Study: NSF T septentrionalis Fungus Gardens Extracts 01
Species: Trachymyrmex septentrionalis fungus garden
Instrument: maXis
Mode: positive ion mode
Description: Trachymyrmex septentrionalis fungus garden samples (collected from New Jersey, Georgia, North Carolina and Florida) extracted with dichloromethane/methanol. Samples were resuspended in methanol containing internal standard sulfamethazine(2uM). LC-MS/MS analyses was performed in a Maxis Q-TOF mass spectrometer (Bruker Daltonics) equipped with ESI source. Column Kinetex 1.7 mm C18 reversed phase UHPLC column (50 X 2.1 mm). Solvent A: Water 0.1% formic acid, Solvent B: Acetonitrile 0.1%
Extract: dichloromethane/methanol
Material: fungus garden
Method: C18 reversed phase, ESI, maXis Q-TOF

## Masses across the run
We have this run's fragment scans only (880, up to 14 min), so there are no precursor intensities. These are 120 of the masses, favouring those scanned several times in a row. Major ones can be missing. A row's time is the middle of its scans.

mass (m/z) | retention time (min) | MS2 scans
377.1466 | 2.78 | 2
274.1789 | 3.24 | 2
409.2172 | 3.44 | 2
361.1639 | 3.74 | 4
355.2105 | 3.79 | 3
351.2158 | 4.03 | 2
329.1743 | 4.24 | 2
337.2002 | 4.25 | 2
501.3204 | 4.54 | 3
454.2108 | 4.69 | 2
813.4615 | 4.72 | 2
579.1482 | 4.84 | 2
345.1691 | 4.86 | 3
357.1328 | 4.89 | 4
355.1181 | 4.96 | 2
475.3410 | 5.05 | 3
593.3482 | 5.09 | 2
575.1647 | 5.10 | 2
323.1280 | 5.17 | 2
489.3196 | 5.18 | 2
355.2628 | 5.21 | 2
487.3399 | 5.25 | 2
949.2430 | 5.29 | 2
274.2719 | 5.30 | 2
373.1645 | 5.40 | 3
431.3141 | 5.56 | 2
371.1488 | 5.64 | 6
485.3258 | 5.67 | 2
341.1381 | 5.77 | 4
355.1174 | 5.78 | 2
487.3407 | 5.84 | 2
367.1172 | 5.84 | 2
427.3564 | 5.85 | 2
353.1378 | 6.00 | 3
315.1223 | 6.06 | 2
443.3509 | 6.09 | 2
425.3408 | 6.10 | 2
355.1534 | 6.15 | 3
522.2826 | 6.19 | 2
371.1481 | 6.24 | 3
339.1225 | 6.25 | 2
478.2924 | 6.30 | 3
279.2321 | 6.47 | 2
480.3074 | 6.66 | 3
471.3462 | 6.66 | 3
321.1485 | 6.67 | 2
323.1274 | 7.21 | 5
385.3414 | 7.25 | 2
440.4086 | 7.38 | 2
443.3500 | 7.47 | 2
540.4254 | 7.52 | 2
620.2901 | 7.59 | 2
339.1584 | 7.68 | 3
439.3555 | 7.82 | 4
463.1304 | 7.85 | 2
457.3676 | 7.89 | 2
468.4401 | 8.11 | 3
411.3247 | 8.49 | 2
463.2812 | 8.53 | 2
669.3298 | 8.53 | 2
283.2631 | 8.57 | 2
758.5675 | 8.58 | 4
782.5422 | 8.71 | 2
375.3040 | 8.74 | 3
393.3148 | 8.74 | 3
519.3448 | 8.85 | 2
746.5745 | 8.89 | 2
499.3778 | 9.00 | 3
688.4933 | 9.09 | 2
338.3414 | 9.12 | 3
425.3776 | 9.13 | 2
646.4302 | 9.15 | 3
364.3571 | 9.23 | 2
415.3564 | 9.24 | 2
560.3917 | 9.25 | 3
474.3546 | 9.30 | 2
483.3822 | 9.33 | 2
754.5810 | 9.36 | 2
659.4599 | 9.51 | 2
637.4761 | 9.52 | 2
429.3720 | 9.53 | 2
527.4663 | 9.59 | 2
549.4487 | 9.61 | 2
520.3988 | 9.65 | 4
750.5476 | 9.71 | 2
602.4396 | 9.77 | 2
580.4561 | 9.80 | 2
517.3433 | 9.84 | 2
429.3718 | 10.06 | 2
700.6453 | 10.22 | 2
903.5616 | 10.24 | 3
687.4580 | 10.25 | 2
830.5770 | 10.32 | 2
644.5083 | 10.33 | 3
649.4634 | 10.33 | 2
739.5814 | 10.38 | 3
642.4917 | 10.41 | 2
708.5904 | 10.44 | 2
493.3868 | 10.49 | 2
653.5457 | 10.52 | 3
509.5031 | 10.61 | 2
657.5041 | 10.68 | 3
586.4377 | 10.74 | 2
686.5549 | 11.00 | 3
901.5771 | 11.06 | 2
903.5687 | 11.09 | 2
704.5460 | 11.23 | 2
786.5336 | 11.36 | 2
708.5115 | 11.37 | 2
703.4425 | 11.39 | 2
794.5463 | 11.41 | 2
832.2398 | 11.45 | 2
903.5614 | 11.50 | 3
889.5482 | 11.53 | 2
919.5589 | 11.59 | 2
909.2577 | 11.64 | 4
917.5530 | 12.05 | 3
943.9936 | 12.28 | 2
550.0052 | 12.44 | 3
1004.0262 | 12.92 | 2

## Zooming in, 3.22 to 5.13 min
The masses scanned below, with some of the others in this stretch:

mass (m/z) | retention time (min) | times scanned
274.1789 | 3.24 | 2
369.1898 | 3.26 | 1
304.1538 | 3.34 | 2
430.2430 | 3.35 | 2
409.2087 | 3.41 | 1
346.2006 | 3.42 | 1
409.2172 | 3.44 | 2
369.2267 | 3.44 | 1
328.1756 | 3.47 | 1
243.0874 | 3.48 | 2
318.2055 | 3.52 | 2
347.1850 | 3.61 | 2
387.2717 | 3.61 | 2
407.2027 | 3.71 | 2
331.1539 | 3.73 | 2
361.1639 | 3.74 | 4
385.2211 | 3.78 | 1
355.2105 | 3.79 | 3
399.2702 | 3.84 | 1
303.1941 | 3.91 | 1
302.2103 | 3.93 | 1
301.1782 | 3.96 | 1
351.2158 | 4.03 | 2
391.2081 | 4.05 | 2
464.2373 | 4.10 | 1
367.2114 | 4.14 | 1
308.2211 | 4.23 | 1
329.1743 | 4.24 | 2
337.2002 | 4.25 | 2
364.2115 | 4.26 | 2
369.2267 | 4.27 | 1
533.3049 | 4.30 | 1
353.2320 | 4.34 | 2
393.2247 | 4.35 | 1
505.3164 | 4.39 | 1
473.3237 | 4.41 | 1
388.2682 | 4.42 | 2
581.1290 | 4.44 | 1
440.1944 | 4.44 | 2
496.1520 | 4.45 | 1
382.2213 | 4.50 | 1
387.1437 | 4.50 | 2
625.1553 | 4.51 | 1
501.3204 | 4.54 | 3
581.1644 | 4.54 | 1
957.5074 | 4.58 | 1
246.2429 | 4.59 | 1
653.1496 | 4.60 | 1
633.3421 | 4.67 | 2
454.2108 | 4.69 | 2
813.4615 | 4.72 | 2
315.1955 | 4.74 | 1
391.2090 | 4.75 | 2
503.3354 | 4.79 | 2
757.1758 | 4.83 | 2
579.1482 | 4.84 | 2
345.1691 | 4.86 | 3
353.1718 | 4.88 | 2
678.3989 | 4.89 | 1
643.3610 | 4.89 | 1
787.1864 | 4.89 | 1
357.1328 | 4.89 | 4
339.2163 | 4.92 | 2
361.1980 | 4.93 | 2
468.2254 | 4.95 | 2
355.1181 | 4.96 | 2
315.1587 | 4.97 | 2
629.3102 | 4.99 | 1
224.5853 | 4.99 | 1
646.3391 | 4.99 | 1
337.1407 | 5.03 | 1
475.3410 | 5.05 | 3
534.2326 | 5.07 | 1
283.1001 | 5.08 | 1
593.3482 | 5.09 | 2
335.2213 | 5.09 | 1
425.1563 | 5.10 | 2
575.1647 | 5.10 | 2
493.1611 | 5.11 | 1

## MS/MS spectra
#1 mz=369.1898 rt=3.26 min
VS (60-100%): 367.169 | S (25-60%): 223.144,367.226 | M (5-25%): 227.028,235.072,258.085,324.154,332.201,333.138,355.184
No confident formula. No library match.

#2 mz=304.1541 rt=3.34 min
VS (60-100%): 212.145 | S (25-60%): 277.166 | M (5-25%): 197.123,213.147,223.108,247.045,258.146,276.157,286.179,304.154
Best ion formula, uncertain: C17H22NO4+.

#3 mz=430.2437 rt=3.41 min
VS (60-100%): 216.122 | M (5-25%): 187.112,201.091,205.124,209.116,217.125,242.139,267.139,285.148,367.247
Best ion formula, uncertain: C21H36NO8+. A better scan would help confirm this.
Assigned peaks: 187.112 = C13H15O+; 201.091 = C13H13O2+; 209.116 = C12H17O3+; 216.122 = C10H18NO4+; 242.139 = C12H20NO4+; 285.148 = C18H21O3+

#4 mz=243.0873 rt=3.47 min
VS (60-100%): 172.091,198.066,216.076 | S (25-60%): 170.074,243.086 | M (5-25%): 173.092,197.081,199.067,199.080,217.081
[M+H]+ of C12H10N4O2, probably lumichrome, Cc1cc2nc3[nH]c(=O)[nH]c(=O)c3nc2cc1C.

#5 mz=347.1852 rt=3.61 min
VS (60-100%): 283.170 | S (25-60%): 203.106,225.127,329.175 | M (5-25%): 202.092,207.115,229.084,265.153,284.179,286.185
Likely formula C20H26O5 ([M+H]+, ion C20H27O5+).

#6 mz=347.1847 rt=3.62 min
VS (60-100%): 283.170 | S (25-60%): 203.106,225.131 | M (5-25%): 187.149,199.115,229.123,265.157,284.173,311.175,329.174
The ion is C20H27O5+.
Assigned peaks: 203.106 = C13H15O2+; 265.157 = C19H21O+; 283.170 = C19H23O2+ (loss of CH2O2 + H2O); 329.174 = C20H25O4+ (loss of H2O)

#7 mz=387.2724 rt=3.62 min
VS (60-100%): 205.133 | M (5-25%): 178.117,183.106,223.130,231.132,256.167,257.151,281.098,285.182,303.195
The ion is C20H36N4NaO2+. A better scan would help confirm this.
Assigned peaks: 205.133 = C12H17N2O+; 256.167 = C15H23NNaO+; 257.151 = C15H22NaO2+; 285.182 = C17H26NaO2+

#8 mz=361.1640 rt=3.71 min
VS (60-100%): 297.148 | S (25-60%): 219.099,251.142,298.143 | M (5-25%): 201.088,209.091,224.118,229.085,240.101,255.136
The ion is C20H25O6+. Much of the strong signal is not assigned to this ion.

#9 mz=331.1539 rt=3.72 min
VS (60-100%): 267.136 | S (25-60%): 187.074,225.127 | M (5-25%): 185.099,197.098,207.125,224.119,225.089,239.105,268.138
The ion is C19H23O5+. A better scan would help confirm this.

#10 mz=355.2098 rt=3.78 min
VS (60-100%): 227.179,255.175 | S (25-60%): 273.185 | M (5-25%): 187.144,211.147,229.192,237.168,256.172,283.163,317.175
Best ion formula, uncertain: C19H31O6+. A better scan would help confirm this.

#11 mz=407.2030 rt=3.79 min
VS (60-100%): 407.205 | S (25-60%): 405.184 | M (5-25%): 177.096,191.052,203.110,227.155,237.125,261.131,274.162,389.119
Best ion formula, uncertain: C20H32NaO7+. Another ion of the same compound would help confirm this. Much of the strong signal is not assigned to this ion.

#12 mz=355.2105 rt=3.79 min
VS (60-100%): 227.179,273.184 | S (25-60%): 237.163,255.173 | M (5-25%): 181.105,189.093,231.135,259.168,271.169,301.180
Best ion formula, uncertain: C19H31O6+.
Assigned peaks: 227.179 = C17H23+; 237.163 = C18H21+; 255.173 = C18H23O+; 259.168 = C17H23O2+; 271.169 = C18H23O2+; 273.184 = C18H25O2+; 301.180 = C19H25O3+ (loss of 3 H2O)

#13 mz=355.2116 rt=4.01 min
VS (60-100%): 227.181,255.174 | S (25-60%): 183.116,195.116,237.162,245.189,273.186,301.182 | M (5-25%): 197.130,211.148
Best ion formula, uncertain: C19H31O6+.

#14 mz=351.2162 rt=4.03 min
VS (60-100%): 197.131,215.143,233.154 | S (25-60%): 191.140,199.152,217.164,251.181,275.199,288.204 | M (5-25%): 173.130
The ion is C20H31O5+. Much of the strong signal is not assigned to this ion.

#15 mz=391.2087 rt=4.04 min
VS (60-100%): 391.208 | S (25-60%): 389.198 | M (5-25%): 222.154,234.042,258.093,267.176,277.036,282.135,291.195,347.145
Best ion formula, uncertain: C20H32NaO6+. A better scan would help confirm this. Much of the strong signal is not assigned to this ion.

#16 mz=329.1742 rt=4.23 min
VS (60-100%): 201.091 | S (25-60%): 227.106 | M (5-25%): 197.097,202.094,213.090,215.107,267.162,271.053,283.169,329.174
The ion is C20H25O4+. Class: Prenol lipids.
Assigned peaks: 197.097 = C14H13O+; 201.091 = C13H13O2+; 213.090 = C14H13O2+; 215.107 = C14H15O2+; 227.106 = C15H15O2+; 283.169 = C19H23O2+ (loss of CH2O2); 329.174 = C20H25O4+ precursor

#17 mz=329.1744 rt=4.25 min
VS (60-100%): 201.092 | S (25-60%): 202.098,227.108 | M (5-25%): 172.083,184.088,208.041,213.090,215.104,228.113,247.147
Likely formula C20H24O4 ([M+H]+, ion C20H25O4+).
Assigned peaks: 184.088 = C13H12O+•; 201.092 = C13H13O2+; 213.090 = C14H13O2+; 247.147 = C19H19+

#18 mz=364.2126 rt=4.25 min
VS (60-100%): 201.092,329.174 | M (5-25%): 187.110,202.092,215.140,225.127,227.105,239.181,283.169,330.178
Best ion formula, uncertain: C20H30NO5+.

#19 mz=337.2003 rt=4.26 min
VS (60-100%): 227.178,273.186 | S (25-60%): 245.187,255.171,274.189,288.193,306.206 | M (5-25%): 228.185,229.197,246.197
Best ion formula, uncertain: C19H29O5+. Much of the strong signal is not assigned to this ion.

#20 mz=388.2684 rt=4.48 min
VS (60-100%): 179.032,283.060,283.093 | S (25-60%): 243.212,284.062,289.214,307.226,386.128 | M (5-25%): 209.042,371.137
Best ion formula, uncertain: C20H38NO6+. A better scan would help confirm this.

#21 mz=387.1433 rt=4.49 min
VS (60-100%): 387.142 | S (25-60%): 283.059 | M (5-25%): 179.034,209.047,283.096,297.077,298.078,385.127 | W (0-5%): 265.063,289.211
The ion is C21H23O7+.
Assigned peaks: 179.034 = C9H7O4+; 283.059 = C16H11O5+; 283.096 = C17H15O4+; 297.077 = C17H13O5+ (loss of C4H10O2); 387.142 = C21H23O7+ precursor

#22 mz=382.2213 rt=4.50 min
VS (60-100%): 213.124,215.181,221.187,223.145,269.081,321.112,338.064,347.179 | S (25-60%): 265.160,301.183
Best ion formula, uncertain: C20H32NO6+. Much of the strong signal is not assigned to this ion.

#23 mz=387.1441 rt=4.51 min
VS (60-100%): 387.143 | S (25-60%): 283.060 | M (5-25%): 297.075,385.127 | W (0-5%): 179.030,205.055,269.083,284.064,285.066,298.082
Best ion formula, uncertain: C21H23O7+.
Assigned peaks: 283.060 = C16H11O5+; 297.075 = C17H13O5+ (loss of C4H10O2); 387.143 = C21H23O7+ precursor

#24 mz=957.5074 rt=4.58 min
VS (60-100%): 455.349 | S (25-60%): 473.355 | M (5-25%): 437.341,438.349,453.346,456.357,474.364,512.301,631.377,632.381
Best ion formula, uncertain: C48H77O19+. The call may need more than this one scan.

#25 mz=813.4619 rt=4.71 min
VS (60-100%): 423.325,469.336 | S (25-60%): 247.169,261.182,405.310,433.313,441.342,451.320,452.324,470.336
The ion is C42H69O15+.

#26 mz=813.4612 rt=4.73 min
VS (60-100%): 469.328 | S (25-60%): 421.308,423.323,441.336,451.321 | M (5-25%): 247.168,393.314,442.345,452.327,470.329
Likely formula C42H68O15 ([M+H]+, ion C42H69O15+). Class: Prenol lipids.
Assigned peaks: 247.168 = C16H23O2+; 393.314 = C28H41O+; 421.308 = C29H41O2+; 423.323 = C29H43O2+; 441.336 = C29H45O3+; 442.345 = C29H46O3+•; 451.321 = C30H43O3+; 452.327 = C30H44O3+•

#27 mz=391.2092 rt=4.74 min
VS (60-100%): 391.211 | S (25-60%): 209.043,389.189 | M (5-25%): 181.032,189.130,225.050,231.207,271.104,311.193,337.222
Best ion formula, uncertain: C20H32NaO6+. A better scan would help confirm this. Much of the strong signal is not assigned to this ion.

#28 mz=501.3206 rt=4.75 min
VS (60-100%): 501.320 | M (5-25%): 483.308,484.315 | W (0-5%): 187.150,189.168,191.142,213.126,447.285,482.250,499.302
Best ion formula, uncertain: C30H45O6+.

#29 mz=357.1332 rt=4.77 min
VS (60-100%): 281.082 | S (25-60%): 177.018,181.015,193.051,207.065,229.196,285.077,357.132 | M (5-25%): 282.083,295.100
Best ion formula, uncertain: C20H21O6+. A better scan would help confirm this.

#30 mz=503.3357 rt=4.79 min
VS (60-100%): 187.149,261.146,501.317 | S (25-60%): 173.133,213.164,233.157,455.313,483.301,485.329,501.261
The ion is C30H47O6+. A better scan would help confirm this.

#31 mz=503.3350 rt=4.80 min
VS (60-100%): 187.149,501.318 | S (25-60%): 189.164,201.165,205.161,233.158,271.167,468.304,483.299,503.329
Best ion formula, uncertain: C30H47O6+.

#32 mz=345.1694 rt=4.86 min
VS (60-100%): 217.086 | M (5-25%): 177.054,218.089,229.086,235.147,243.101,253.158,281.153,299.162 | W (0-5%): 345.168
The ion is C20H25O5+. Class: Prenol lipids.
Assigned peaks: 177.054 = C10H9O3+; 217.086 = C13H13O3+; 229.086 = C14H13O3+; 235.147 = C18H19+; 243.101 = C15H15O3+; 253.158 = C18H21O+ (loss of C2H4O4); 281.153 = C19H21O2+ (loss of CH2O2 + H2O); 345.168 = C20H25O5+ precursor

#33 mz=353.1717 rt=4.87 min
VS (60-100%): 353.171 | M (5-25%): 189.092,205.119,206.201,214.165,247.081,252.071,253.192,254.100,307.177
Best ion formula, uncertain: C20H26NaO4+. A better scan would help confirm this. Much of the strong signal is not assigned to this ion.

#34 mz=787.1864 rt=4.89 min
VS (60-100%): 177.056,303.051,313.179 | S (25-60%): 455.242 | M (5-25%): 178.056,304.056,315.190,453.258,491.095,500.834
Best ion formula, uncertain: C40H35O17+.

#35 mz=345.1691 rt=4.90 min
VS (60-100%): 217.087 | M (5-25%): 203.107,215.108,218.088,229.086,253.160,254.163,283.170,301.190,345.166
The ion is C20H25O5+.

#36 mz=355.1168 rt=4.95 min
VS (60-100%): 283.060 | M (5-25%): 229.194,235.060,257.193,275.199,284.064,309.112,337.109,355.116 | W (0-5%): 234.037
Likely formula C20H18O6 ([M+H]+, ion C20H19O6+).
Chance of each structure for C20H18O6 [M+H]+: 0.13 erythrinin c, CC(C)(O)C1Cc2c(cc3occ(-c4ccc(O)cc4)c(=O)c3c2O)O1; 0.87 something else
Assigned peaks: 235.060 = C12H11O5+; 283.060 = C16H11O5+ (loss of C4H8O); 309.112 = C19H17O4+ (loss of CH2O2); 355.116 = C20H19O6+ precursor

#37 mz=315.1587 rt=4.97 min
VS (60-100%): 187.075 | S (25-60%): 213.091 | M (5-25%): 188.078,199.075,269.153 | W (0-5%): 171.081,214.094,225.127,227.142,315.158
The ion is C19H23O4+. Class: Prenol lipids.
Assigned peaks: 187.075 = C12H11O2+; 199.075 = C13H11O2+; 213.091 = C14H13O2+; 225.127 = C16H17O+ (loss of C3H6O3); 227.142 = C16H19O+ (loss of C3H4O3); 269.153 = C18H21O2+ (loss of CH2O2); 315.158 = C19H23O4+ precursor

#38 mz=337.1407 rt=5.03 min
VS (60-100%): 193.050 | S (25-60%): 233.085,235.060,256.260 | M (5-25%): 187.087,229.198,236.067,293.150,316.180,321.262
Best ion formula, uncertain: C19H22NaO4+. Much of the strong signal is not assigned to this ion.

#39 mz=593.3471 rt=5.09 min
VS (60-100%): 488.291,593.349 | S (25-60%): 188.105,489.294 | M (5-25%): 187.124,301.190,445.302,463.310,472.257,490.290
No confident formula. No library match.

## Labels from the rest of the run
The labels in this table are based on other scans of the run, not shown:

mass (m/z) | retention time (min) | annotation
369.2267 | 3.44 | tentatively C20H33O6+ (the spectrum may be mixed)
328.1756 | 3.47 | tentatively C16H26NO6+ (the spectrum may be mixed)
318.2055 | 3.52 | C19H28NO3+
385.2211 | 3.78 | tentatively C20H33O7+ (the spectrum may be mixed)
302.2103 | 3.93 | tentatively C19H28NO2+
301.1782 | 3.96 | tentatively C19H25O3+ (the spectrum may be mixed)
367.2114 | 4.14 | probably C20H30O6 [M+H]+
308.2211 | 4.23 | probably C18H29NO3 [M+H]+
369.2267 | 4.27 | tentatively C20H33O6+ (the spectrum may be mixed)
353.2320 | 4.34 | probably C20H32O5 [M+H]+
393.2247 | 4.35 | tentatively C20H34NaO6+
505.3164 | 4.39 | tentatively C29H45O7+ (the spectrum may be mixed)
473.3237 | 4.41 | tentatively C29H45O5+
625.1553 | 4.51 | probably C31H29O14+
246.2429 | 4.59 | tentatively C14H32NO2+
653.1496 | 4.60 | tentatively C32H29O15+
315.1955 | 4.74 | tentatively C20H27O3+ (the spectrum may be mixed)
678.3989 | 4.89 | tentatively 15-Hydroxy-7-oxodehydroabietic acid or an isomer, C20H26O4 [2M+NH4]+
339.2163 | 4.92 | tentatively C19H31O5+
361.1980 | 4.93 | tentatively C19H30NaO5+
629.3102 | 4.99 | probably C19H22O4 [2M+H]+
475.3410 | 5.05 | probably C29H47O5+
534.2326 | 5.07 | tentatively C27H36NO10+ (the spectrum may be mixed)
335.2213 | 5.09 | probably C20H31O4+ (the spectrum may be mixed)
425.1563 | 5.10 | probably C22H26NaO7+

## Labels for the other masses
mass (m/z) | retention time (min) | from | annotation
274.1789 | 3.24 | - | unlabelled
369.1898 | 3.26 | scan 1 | unlabelled
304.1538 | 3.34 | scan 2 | tentatively C17H22NO4+
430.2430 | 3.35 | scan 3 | tentatively C21H36NO8+
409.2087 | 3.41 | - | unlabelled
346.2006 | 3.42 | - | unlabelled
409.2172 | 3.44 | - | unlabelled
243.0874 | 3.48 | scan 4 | likely lumichrome, C12H10N4O2 [M+H]+
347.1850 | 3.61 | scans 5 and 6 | probably C20H26O5 [M+H]+
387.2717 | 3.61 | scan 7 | probably C20H36N4NaO2+
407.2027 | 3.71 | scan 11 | tentatively C20H32NaO7+ (the spectrum may be mixed)
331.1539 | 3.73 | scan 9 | probably C19H23O5+
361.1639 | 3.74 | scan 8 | probably C20H25O6+ (the spectrum may be mixed)
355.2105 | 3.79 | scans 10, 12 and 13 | tentatively C19H31O6+
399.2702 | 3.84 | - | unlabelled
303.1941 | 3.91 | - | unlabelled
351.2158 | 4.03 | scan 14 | probably C20H31O5+ (the spectrum may be mixed)
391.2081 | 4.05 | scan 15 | tentatively C20H32NaO6+ (the spectrum may be mixed)
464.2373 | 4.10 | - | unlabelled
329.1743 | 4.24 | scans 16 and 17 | probably C20H24O4 [M+H]+
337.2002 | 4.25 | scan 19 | tentatively C19H29O5+ (the spectrum may be mixed)
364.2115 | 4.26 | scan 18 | tentatively C20H30NO5+
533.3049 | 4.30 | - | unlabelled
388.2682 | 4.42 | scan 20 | tentatively C20H38NO6+
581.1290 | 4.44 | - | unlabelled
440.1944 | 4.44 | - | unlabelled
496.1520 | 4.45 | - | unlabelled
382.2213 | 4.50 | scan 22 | tentatively C20H32NO6+ (the spectrum may be mixed)
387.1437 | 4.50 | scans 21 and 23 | C21H23O7+
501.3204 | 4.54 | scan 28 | tentatively C30H45O6+
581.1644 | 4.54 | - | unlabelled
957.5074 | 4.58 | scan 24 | tentatively C48H77O19+
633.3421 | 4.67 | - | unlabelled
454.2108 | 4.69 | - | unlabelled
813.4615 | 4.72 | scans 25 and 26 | probably C42H68O15 [M+H]+
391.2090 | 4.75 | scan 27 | tentatively C20H32NaO6+ (the spectrum may be mixed)
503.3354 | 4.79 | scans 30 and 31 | probably C30H47O6+
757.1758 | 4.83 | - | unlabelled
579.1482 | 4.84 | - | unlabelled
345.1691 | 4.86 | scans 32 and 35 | C20H25O5+
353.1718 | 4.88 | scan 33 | tentatively C20H26NaO4+ (the spectrum may be mixed)
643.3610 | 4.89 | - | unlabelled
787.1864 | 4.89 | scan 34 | tentatively C40H35O17+
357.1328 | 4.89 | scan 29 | tentatively C20H21O6+
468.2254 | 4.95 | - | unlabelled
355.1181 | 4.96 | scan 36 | probably C20H18O6 [M+H]+
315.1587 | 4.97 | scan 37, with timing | probably [M+H]+ of the molecule that gives 629.3102 (C19H22O4)
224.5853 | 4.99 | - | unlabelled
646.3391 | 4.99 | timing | probably [2M+NH4]+ of the molecule that gives 629.3102 (C19H22O4)
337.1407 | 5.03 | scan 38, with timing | probably [M+Na]+ of the molecule that gives 629.3102 (C19H22O4)
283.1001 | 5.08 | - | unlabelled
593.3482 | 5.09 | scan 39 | unlabelled
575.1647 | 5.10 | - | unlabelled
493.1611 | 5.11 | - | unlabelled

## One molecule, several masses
- At 4.99 min, 4 masses probably come from one molecule, C19H22O4: 629.3102 [2M+H]+, 315.1587 [M+H]+, 337.1407 [M+Na]+ and 646.3391 [2M+NH4]+.